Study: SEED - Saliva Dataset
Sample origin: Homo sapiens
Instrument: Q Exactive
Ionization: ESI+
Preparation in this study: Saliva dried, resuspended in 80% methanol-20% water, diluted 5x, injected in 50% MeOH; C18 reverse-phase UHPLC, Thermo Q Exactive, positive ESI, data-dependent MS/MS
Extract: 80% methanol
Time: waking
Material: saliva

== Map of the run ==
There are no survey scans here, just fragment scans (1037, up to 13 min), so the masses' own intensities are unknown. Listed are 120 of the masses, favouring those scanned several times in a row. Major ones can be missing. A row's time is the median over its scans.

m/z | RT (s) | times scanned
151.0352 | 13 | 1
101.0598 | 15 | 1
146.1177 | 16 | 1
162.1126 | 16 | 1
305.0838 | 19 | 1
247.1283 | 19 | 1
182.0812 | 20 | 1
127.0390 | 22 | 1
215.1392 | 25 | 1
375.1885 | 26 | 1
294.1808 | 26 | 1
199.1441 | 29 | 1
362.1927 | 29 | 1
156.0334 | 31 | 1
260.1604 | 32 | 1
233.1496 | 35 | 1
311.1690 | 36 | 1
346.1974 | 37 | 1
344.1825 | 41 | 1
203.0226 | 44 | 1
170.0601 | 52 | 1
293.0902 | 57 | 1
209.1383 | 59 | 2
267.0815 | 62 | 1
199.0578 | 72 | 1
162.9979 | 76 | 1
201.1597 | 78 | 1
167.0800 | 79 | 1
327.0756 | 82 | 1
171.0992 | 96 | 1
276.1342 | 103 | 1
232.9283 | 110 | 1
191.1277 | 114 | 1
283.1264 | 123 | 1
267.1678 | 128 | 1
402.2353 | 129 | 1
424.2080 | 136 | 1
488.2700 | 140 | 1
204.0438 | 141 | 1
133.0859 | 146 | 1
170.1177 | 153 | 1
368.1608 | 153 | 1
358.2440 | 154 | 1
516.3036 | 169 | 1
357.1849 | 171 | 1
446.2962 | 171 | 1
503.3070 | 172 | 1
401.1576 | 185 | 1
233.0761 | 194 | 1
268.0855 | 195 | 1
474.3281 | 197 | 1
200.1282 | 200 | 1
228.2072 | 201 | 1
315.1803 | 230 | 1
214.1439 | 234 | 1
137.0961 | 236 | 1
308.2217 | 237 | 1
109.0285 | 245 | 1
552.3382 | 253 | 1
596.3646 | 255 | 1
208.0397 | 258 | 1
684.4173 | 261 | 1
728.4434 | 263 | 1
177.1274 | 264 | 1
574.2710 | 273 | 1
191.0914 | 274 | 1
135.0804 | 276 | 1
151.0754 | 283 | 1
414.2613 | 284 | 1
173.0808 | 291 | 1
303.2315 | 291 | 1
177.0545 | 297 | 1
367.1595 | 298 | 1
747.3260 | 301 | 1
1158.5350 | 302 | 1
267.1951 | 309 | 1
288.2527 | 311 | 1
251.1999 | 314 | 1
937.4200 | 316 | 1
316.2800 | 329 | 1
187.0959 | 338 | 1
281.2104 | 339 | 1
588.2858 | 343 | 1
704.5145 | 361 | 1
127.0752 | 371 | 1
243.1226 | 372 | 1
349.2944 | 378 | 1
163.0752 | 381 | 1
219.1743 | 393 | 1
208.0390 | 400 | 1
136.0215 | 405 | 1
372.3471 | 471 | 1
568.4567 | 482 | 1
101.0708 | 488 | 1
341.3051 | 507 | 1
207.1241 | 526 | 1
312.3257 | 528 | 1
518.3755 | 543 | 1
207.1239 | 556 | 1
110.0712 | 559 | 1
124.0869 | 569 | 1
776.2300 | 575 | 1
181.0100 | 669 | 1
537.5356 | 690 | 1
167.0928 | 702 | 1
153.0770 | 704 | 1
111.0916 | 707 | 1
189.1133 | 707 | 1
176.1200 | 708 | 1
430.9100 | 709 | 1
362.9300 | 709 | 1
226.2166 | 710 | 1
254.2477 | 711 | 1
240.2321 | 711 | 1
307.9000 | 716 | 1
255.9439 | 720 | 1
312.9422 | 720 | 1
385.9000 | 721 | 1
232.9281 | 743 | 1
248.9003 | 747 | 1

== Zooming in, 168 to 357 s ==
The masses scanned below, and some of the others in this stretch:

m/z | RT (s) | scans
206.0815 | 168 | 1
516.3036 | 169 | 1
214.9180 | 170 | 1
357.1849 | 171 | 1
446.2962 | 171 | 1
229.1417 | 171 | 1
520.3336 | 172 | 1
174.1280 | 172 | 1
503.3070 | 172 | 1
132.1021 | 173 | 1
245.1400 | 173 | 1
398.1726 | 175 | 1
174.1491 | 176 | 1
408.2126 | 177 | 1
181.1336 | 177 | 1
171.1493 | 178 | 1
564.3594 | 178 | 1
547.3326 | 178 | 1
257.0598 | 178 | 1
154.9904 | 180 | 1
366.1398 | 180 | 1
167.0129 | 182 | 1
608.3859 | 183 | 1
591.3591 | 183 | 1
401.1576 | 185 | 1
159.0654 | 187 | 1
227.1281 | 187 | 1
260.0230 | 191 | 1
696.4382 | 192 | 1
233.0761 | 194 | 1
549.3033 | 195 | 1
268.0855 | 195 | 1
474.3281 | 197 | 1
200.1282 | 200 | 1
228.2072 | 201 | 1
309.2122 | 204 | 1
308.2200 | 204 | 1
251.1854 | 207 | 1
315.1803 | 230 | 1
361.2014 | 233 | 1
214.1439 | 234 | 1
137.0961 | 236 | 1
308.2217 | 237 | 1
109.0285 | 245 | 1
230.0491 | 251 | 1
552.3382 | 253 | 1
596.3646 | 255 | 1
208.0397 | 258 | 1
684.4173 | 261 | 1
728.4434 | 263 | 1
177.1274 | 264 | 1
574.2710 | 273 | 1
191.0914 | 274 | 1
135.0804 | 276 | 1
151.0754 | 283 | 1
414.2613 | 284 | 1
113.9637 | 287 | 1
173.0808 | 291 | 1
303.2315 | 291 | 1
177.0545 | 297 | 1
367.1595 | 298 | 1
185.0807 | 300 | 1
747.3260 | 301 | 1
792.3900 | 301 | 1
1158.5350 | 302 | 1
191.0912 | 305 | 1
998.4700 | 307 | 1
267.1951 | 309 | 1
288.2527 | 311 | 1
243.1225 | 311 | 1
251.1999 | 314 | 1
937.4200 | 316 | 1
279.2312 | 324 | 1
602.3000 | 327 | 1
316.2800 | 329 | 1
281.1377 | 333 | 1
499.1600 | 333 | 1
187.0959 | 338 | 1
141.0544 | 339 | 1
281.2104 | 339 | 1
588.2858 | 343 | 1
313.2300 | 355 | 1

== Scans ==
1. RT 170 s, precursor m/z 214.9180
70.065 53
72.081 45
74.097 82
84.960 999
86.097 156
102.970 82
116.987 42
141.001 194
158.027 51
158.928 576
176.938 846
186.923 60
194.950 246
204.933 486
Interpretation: Reads as inorganic or metal-containing ion. Confidence 0.80.

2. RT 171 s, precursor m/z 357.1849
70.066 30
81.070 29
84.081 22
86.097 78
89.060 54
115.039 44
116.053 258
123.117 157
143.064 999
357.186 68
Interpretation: Ranked ion formulas (unconfirmed): C17H29N2O4S+, score 0.13. By mass alone: 123.117 C9H15+, 89.060 C4H9O2+, 86.097 C5H12N+.

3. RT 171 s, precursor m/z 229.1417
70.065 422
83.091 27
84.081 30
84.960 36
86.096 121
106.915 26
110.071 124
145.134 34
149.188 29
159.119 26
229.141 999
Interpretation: By mass alone: 110.071 C5H8N3+, 86.096 C5H12N+, 84.081 C5H10N+, 70.065 C4H8N+.

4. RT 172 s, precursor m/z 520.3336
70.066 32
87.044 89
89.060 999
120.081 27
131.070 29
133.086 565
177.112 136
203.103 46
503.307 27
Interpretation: Neutral formula C22H46O12 ([M+NH4]+); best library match undecaethylene glycol, SMILES OCCOCCOCCOCCOCCOCCOCCOCCOCCOCCOCCO. Belongs to Organic oxygen compounds > Organooxygen compounds.
Annotated peaks: 87.044: C4H7O2+ | 89.060: C4H9O2+ (piece *CCOCCO) | 131.070: C6H11O3+ | 133.086: C6H13O3+ (piece *CCOCCOCCO) | 177.112: C8H17O4+ (piece *CCOCCOCCOCCO) | 503.307: C22H47O12+

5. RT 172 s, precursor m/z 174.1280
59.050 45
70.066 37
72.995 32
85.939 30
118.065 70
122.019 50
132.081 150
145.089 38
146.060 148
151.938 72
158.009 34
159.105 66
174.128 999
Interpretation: [M+H]+ of C12H15N; best candidate, uncertain: 2,2,4-Trimethyl-1,2-dihydroquinoline, CC1=CC(C)(C)Nc2ccccc21.

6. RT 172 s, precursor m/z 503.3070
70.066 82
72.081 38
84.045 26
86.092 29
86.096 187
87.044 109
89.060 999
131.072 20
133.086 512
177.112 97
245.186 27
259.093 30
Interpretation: Comes out with scan 4, and the two masses fit one molecule, C22H46O12, as [M+NH4]+ there and [M+H]+ here. Going by this scan only: Ranked ion formulas (unconfirmed): C23H43N4O8+, score 0.30. By mass alone: 133.086 C6H13O3+, 89.060 C4H9O2+, 87.044 C4H7O2+, 86.096 C5H12N+, 70.066 C4H8N+.

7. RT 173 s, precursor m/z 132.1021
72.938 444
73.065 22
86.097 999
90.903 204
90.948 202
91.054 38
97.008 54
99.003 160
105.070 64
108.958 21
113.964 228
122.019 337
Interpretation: C6H14NO2+; most likely C6H13NO2 as [M+H]+. No structure assigned. Some main peaks are unassigned, so the spectrum may be mixed.

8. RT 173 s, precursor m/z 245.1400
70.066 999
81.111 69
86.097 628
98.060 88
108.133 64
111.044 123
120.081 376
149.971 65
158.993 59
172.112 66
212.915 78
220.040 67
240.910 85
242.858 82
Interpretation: Ranked ion formulas (unconfirmed): C13H17N4O+, score 0.66. The first would be C13H16N4O as [M+H]+. Assuming C13H17N4O+: peaks explained: 172.112 C12H14N+, 120.081 C8H10N+, 98.060 C5H8NO+, 86.097 C5H12N+, 70.066 C4H8N+.

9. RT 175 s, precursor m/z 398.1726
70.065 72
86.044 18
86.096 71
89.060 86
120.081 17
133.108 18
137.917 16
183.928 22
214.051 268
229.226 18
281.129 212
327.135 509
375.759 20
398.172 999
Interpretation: Best ion formula, uncertain: C16H29N3NaO5S+. Confidence 0.65.
Annotated peaks: 70.065: C4H8N+ | 86.096: C5H12N+ | 89.060: C4H9O2+ | 281.129: C12H22N2NaO2S+ | 327.135: C13H24N2NaO4S+ | 398.172: precursor

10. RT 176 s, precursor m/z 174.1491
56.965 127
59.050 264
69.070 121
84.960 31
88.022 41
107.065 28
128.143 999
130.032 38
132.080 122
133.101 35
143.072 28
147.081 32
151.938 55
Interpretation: C9H20NO2+; most likely C9H19NO2 as [M+H]+. No structure assigned. A better scan would help confirm this. Confidence 0.84.
Annotated peaks: 59.050: C3H7O+ | 69.070: C5H9+ | 128.143: C8H18N+

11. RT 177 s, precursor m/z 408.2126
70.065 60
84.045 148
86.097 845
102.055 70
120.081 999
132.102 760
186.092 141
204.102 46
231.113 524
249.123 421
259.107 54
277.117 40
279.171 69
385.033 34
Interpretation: [M+H]+ of C20H29N3O6; a weak lead is Glu-Phe-Ile, CCC(C)C(NC(=O)C(Cc1ccccc1)NC(=O)C(N)CCC(=O)O)C(=O)O or something close to it. Confidence 0.52. Class: Polypeptides.
Annotated peaks: 70.065: C4H8N+ | 84.045: C4H6NO+ | 86.097: C5H12N+ | 102.055: C4H8NO2+ | 120.081: C8H10N+ | 132.102: C6H14NO2+ | 186.092: C12H12NO+ | 204.102: C12H14NO2+ | 231.113: C13H15N2O2+ | 249.123: C13H17N2O3+ | 259.107: C14H15N2O3+ | 277.117: C14H17N2O4+ | 279.171: C15H23N2O3+
Ranked candidates for C20H29N3O6 [M+H]+: Glu-Phe-Ile, CCC(C)C(NC(=O)C(Cc1ccccc1)NC(=O)C(N)CCC(=O)O)C(=O)O, p=0.08 | Glu-Phe-Leu, CC(C)CC(NC(=O)C(Cc1ccccc1)NC(=O)C(N)CCC(=O)O)C(=O)O, p=0.07 | none of these, p=0.85

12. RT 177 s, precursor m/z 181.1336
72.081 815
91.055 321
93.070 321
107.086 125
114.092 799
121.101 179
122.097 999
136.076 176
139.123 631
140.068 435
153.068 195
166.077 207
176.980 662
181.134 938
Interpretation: C10H17N2O+; most likely C10H16N2O as [M+H]+. No structure assigned. Confidence 0.85.
Annotated peaks: 72.081: C4H10N+ | 91.055: C7H7+ | 93.070: C7H9+ | 107.086: C8H11+ | 114.092: C6H12NO+ | 121.101: C9H13+ | 122.097: C8H12N+ | 136.076: C8H10NO+ | 139.123: C8H15N2+ | 181.134: precursor
Ranked candidates for C10H16N2O [M+H]+: CC(=O)NCCCCn1cccc1 (in silico), p=0.18 | none of these, p=0.82

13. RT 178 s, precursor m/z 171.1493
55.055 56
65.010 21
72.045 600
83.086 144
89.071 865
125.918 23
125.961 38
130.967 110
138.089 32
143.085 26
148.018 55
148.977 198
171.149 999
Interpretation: C9H19N2O+; most likely C9H18N2O as [M+H]+. No structure assigned. Confidence 0.89.
Annotated peaks: 55.055: C4H7+ | 72.045: C3H6NO+ | 83.086: C6H11+ | 89.071: C3H9N2O+ | 171.149: precursor
Ranked candidates for C9H18N2O [M+H]+: 3-Cyclohexyl-1,1-dimethylurea, CN(C)C(=O)NC1CCCCC1, p=0.14 | none of these, p=0.86

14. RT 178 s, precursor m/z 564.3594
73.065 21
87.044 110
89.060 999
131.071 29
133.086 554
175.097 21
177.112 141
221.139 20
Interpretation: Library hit: dodecaethylene glycol; C24H50O13; [M+NH4]+; OCCOCCOCCOCCOCCOCCOCCOCCOCCOCCOCCOCCO. Compound class: Organooxygen compounds.
Annotated peaks: 73.065: C4H9O+ | 87.044: C4H7O2+ | 89.060: C4H9O2+ (piece *CCOCCO) | 131.071: C6H11O3+ | 133.086: C6H13O3+ (piece *CCOCCOCCO) | 175.097: C8H15O4+ | 177.112: C8H17O4+ (piece *CCOCCOCCOCCO) | 221.139: C10H21O5+ (piece *CCOCCOCCOCCOCCO)

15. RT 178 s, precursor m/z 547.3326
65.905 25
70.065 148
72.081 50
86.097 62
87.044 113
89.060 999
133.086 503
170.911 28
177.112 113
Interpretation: Elutes with scan 14, and together they fit one molecule, C24H50O13, as [M+NH4]+ there and [M+H]+ here. Going by this scan only: By mass alone: 133.086 C6H13O3+, 89.060 C4H9O2+, 87.044 C4H7O2+, 86.097 C5H12N+, 72.081 C4H10N+, 70.065 C4H8N+.

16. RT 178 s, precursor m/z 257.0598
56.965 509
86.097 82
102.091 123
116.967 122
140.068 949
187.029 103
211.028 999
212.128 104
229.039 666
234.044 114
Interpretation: No confident match or formula.

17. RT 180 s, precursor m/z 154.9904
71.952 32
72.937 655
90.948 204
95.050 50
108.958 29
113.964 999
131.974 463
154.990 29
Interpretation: Reads as inorganic or metal-containing ion. Confidence 0.80.

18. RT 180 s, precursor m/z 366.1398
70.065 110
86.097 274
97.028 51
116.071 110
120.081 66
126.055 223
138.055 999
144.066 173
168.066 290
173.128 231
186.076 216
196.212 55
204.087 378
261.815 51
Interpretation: [M+H-H2O]+ of C14H25NO11; a weak lead is Gal.beta.1-4GlcNAc, CC(=O)NC1C(O)OC(CO)C(OC2OC(CO)C(O)C(O)C2O)C1O or something close to it. Confidence 0.63. Class: Organooxygen compounds.
Annotated peaks: 70.065: C4H8N+ | 86.097: C5H12N+ | 97.028: C5H5O2+ | 116.071: C5H10NO2+ | 120.081: C8H10N+ | 126.055: C6H8NO2+ | 138.055: C7H8NO2+ | 144.066: C6H10NO3+ | 168.066: C8H10NO3+ | 186.076: C8H12NO4+ | 204.087: C8H14NO5+

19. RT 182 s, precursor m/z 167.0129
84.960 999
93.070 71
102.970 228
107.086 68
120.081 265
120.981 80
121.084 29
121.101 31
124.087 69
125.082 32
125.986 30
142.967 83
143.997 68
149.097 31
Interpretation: Probably not a sample metabolite as such: calcium adduct ion, CaC5H7N2O2+. A better scan would help confirm this. Confidence 0.84.

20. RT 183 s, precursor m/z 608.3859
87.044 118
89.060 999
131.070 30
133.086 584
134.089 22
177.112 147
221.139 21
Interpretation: [M+NH4]+ of C26H54O14. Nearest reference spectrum HO-PEG13-OH, OCCOCCOCCOCCOCCOCCOCCOCCOCCOCCOCCOCCOCCO; the fit is partial, so an isomer is as likely.
Annotated peaks: 87.044: C4H7O2+ | 89.060: C4H9O2+ | 133.086: C6H13O3+ | 177.112: C8H17O4+ | 221.139: C10H21O5+

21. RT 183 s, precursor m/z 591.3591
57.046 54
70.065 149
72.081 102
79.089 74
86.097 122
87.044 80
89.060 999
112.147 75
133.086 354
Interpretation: Comes out with scan 20, and together they fit one molecule, C26H54O14, as [M+NH4]+ there and [M+H]+ here. Going by this scan only: By mass alone: 133.086 C6H13O3+, 89.060 C4H9O2+, 87.044 C4H7O2+, 86.097 C5H12N+, 72.081 C4H10N+, 70.065 C4H8N+.

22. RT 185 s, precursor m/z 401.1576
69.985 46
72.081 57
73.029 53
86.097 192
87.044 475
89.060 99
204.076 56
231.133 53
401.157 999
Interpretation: By mass alone: 89.060 C4H9O2+, 87.044 C4H7O2+, 86.097 C5H12N+, 73.029 C3H5O2+, 72.081 C4H10N+.

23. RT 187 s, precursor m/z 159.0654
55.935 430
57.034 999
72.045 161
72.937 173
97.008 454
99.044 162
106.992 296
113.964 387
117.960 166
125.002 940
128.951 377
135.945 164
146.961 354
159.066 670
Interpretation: Best ion formula, uncertain: C7H11O4+. A better scan would help confirm this.

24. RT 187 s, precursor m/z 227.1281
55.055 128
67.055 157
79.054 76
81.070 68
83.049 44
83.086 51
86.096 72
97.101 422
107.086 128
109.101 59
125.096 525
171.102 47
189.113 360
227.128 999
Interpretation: Neutral losses: C6H10O4 to 81.070. By mass alone: 171.102 C9H15O3+, 125.096 C8H13O+, 109.101 C8H13+, 107.086 C8H11+, 97.101 C7H13+, 86.096 C5H12N+, 83.086 C6H11+, 83.049 C5H7O+, 81.070 C6H9+, 79.054 C6H7+, 67.055 C5H7+, 55.055 C4H7+.

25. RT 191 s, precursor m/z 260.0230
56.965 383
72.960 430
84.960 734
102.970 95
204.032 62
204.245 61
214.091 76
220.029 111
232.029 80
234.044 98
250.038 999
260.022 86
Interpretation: Probably not a sample metabolite as such: calcium adduct ion, CaC11H10NO4+. Confidence 0.79.

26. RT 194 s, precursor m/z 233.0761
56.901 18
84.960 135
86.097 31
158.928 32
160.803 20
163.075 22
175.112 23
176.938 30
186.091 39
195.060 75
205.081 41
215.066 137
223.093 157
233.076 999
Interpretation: Neutral losses: H2O to 215.066, CO to 205.081.

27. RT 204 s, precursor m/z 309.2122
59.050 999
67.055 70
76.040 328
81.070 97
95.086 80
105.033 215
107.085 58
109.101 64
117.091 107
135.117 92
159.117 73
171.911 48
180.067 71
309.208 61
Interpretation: By mass alone: 109.101 C8H13+, 107.085 C8H11+, 95.086 C7H11+, 81.070 C6H9+, 76.040 C2H6NO2+, 67.055 C5H7+, 59.050 C3H7O+.

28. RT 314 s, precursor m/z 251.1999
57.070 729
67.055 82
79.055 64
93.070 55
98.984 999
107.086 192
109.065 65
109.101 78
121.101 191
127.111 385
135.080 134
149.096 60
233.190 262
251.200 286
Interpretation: The ion is C16H27O2+. Confidence 1.00.
Annotated peaks: 57.070: C4H9+ | 67.055: C5H7+ | 79.055: C6H7+ | 93.070: C7H9+ | 107.086: C8H11+ | 109.065: C7H9O+ | 109.101: C8H13+ | 121.101: C9H13+ | 127.111: C8H15O+ | 135.080: C9H11O+ | 149.096: C10H13O+ | 233.190: C16H25O+ | 251.200: precursor

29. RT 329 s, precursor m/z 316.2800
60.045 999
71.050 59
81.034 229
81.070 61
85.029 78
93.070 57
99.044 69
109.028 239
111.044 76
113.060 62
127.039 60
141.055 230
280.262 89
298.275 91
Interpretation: By mass alone: 113.060 C6H9O2+, 111.044 C6H7O2+, 109.028 C6H5O2+, 99.044 C5H7O2+, 93.070 C7H9+, 85.029 C4H5O2+, 81.070 C6H9+, 81.034 C5H5O+, 71.050 C4H7O+, 60.045 C2H6NO+.

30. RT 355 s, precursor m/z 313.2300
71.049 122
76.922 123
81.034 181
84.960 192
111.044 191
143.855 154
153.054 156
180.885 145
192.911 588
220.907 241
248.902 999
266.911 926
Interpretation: By mass alone: 111.044 C6H7O2+, 81.034 C5H5O+, 71.049 C4H7O+.

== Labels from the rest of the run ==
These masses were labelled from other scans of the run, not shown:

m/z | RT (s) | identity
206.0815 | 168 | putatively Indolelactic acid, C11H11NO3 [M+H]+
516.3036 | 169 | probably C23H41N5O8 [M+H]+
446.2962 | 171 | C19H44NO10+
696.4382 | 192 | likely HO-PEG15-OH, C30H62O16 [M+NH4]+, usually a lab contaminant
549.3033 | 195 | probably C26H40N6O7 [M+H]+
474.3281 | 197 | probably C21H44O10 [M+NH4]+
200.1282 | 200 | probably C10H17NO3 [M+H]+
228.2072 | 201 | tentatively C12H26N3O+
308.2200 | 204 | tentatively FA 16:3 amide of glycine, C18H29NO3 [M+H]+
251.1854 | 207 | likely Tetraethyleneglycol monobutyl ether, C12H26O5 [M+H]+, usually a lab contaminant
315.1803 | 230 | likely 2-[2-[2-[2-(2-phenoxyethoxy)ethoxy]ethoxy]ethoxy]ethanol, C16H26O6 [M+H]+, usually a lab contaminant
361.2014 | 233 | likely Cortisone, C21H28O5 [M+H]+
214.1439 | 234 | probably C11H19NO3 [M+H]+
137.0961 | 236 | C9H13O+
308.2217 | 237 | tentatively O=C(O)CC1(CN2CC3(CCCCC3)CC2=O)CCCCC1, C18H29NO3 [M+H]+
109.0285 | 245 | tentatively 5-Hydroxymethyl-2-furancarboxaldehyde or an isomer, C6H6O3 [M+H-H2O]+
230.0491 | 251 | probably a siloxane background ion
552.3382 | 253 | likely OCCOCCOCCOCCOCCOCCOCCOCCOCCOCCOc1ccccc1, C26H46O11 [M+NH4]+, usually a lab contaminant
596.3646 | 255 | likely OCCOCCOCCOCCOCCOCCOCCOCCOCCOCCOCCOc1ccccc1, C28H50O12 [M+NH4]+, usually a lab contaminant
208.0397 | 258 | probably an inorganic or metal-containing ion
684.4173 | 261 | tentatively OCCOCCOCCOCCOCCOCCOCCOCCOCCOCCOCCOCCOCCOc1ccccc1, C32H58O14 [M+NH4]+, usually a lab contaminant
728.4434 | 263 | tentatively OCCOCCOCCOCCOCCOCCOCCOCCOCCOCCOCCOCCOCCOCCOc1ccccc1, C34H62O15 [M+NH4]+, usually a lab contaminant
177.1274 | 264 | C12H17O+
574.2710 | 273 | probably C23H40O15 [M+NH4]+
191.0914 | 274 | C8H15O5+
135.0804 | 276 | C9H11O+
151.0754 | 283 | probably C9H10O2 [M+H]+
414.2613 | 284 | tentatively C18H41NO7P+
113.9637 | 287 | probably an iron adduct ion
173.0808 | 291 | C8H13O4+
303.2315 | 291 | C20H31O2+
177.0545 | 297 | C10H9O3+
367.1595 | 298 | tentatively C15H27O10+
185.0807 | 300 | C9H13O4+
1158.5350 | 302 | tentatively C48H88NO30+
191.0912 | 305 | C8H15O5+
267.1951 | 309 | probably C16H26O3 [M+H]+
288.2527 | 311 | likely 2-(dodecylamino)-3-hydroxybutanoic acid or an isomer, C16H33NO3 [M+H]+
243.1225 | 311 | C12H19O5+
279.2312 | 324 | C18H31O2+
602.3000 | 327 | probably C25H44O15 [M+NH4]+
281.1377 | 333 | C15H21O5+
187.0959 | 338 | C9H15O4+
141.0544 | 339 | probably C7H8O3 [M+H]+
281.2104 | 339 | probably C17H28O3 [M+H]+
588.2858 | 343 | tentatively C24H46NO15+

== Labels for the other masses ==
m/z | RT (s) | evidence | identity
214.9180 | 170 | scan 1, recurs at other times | probably an inorganic or metal-containing ion (perhaps background, or a peak's tail)
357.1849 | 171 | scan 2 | no label
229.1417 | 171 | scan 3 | no label
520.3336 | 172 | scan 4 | putatively undecaethylene glycol, C22H46O12 [M+NH4]+, usually a lab contaminant
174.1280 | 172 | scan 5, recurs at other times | tentatively 2,2,4-Trimethyl-1,2-dihydroquinoline, C12H15N [M+H]+, usually a lab contaminant (perhaps background, or a peak's tail)
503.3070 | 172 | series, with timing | probably [M+H]+ of the molecule that gives 520.3336 (putatively undecaethylene glycol), usually a lab contaminant
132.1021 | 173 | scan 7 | probably C6H13NO2 [M+H]+ (the spectrum may be mixed)
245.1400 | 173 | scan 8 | no label
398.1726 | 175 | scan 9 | tentatively C16H29N3NaO5S+
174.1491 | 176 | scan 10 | probably C9H19NO2 [M+H]+
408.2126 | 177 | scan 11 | tentatively Glu-Phe-Ile or an isomer, C20H29N3O6 [M+H]+
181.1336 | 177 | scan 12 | probably C10H16N2O [M+H]+
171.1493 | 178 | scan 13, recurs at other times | probably C9H18N2O [M+H]+ (perhaps background, or a peak's tail)
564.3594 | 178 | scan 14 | putatively dodecaethylene glycol, C24H50O13 [M+NH4]+, usually a lab contaminant
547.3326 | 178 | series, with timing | probably [M+H]+ of the molecule that gives 564.3594 (putatively dodecaethylene glycol), usually a lab contaminant
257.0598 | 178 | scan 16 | no label
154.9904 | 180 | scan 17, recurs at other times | probably an inorganic or metal-containing ion (perhaps background, or a peak's tail)
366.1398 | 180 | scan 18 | tentatively Gal.beta.1-4GlcNAc or an isomer, C14H25NO11 [M+H-H2O]+
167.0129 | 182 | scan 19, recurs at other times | probably a calcium adduct ion (perhaps background, or a peak's tail)
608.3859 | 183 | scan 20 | tentatively HO-PEG13-OH or an isomer, C26H54O14 [M+NH4]+, usually a lab contaminant
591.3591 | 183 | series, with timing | probably [M+H]+ of the molecule that gives 608.3859 (tentatively HO-PEG13-OH or an isomer), usually a lab contaminant
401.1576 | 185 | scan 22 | no label
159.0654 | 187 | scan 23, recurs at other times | tentatively C7H11O4+ (perhaps background, or a peak's tail)
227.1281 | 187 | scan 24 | no label
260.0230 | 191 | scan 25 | probably a calcium adduct ion
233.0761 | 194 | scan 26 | no label
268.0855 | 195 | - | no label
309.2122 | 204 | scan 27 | no label
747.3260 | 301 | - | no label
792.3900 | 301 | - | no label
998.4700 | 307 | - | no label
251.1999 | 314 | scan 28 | C16H27O2+
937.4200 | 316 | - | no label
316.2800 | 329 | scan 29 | no label
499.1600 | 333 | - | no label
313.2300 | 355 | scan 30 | no label

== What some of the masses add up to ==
- At 172 s, 2 masses probably come from one molecule, putatively undecaethylene glycol (C22H46O12), usually a lab contaminant: 520.3336 [M+NH4]+ and 503.3070 [M+H]+.
- At 178 s, 2 masses probably come from one molecule, putatively dodecaethylene glycol (C24H50O13), usually a lab contaminant: 564.3594 [M+NH4]+ and 547.3326 [M+H]+.
- At 183 s, 2 masses probably come from one molecule, tentatively HO-PEG13-OH or an isomer (C26H54O14), usually a lab contaminant: 608.3859 [M+NH4]+ and 591.3591 [M+H]+.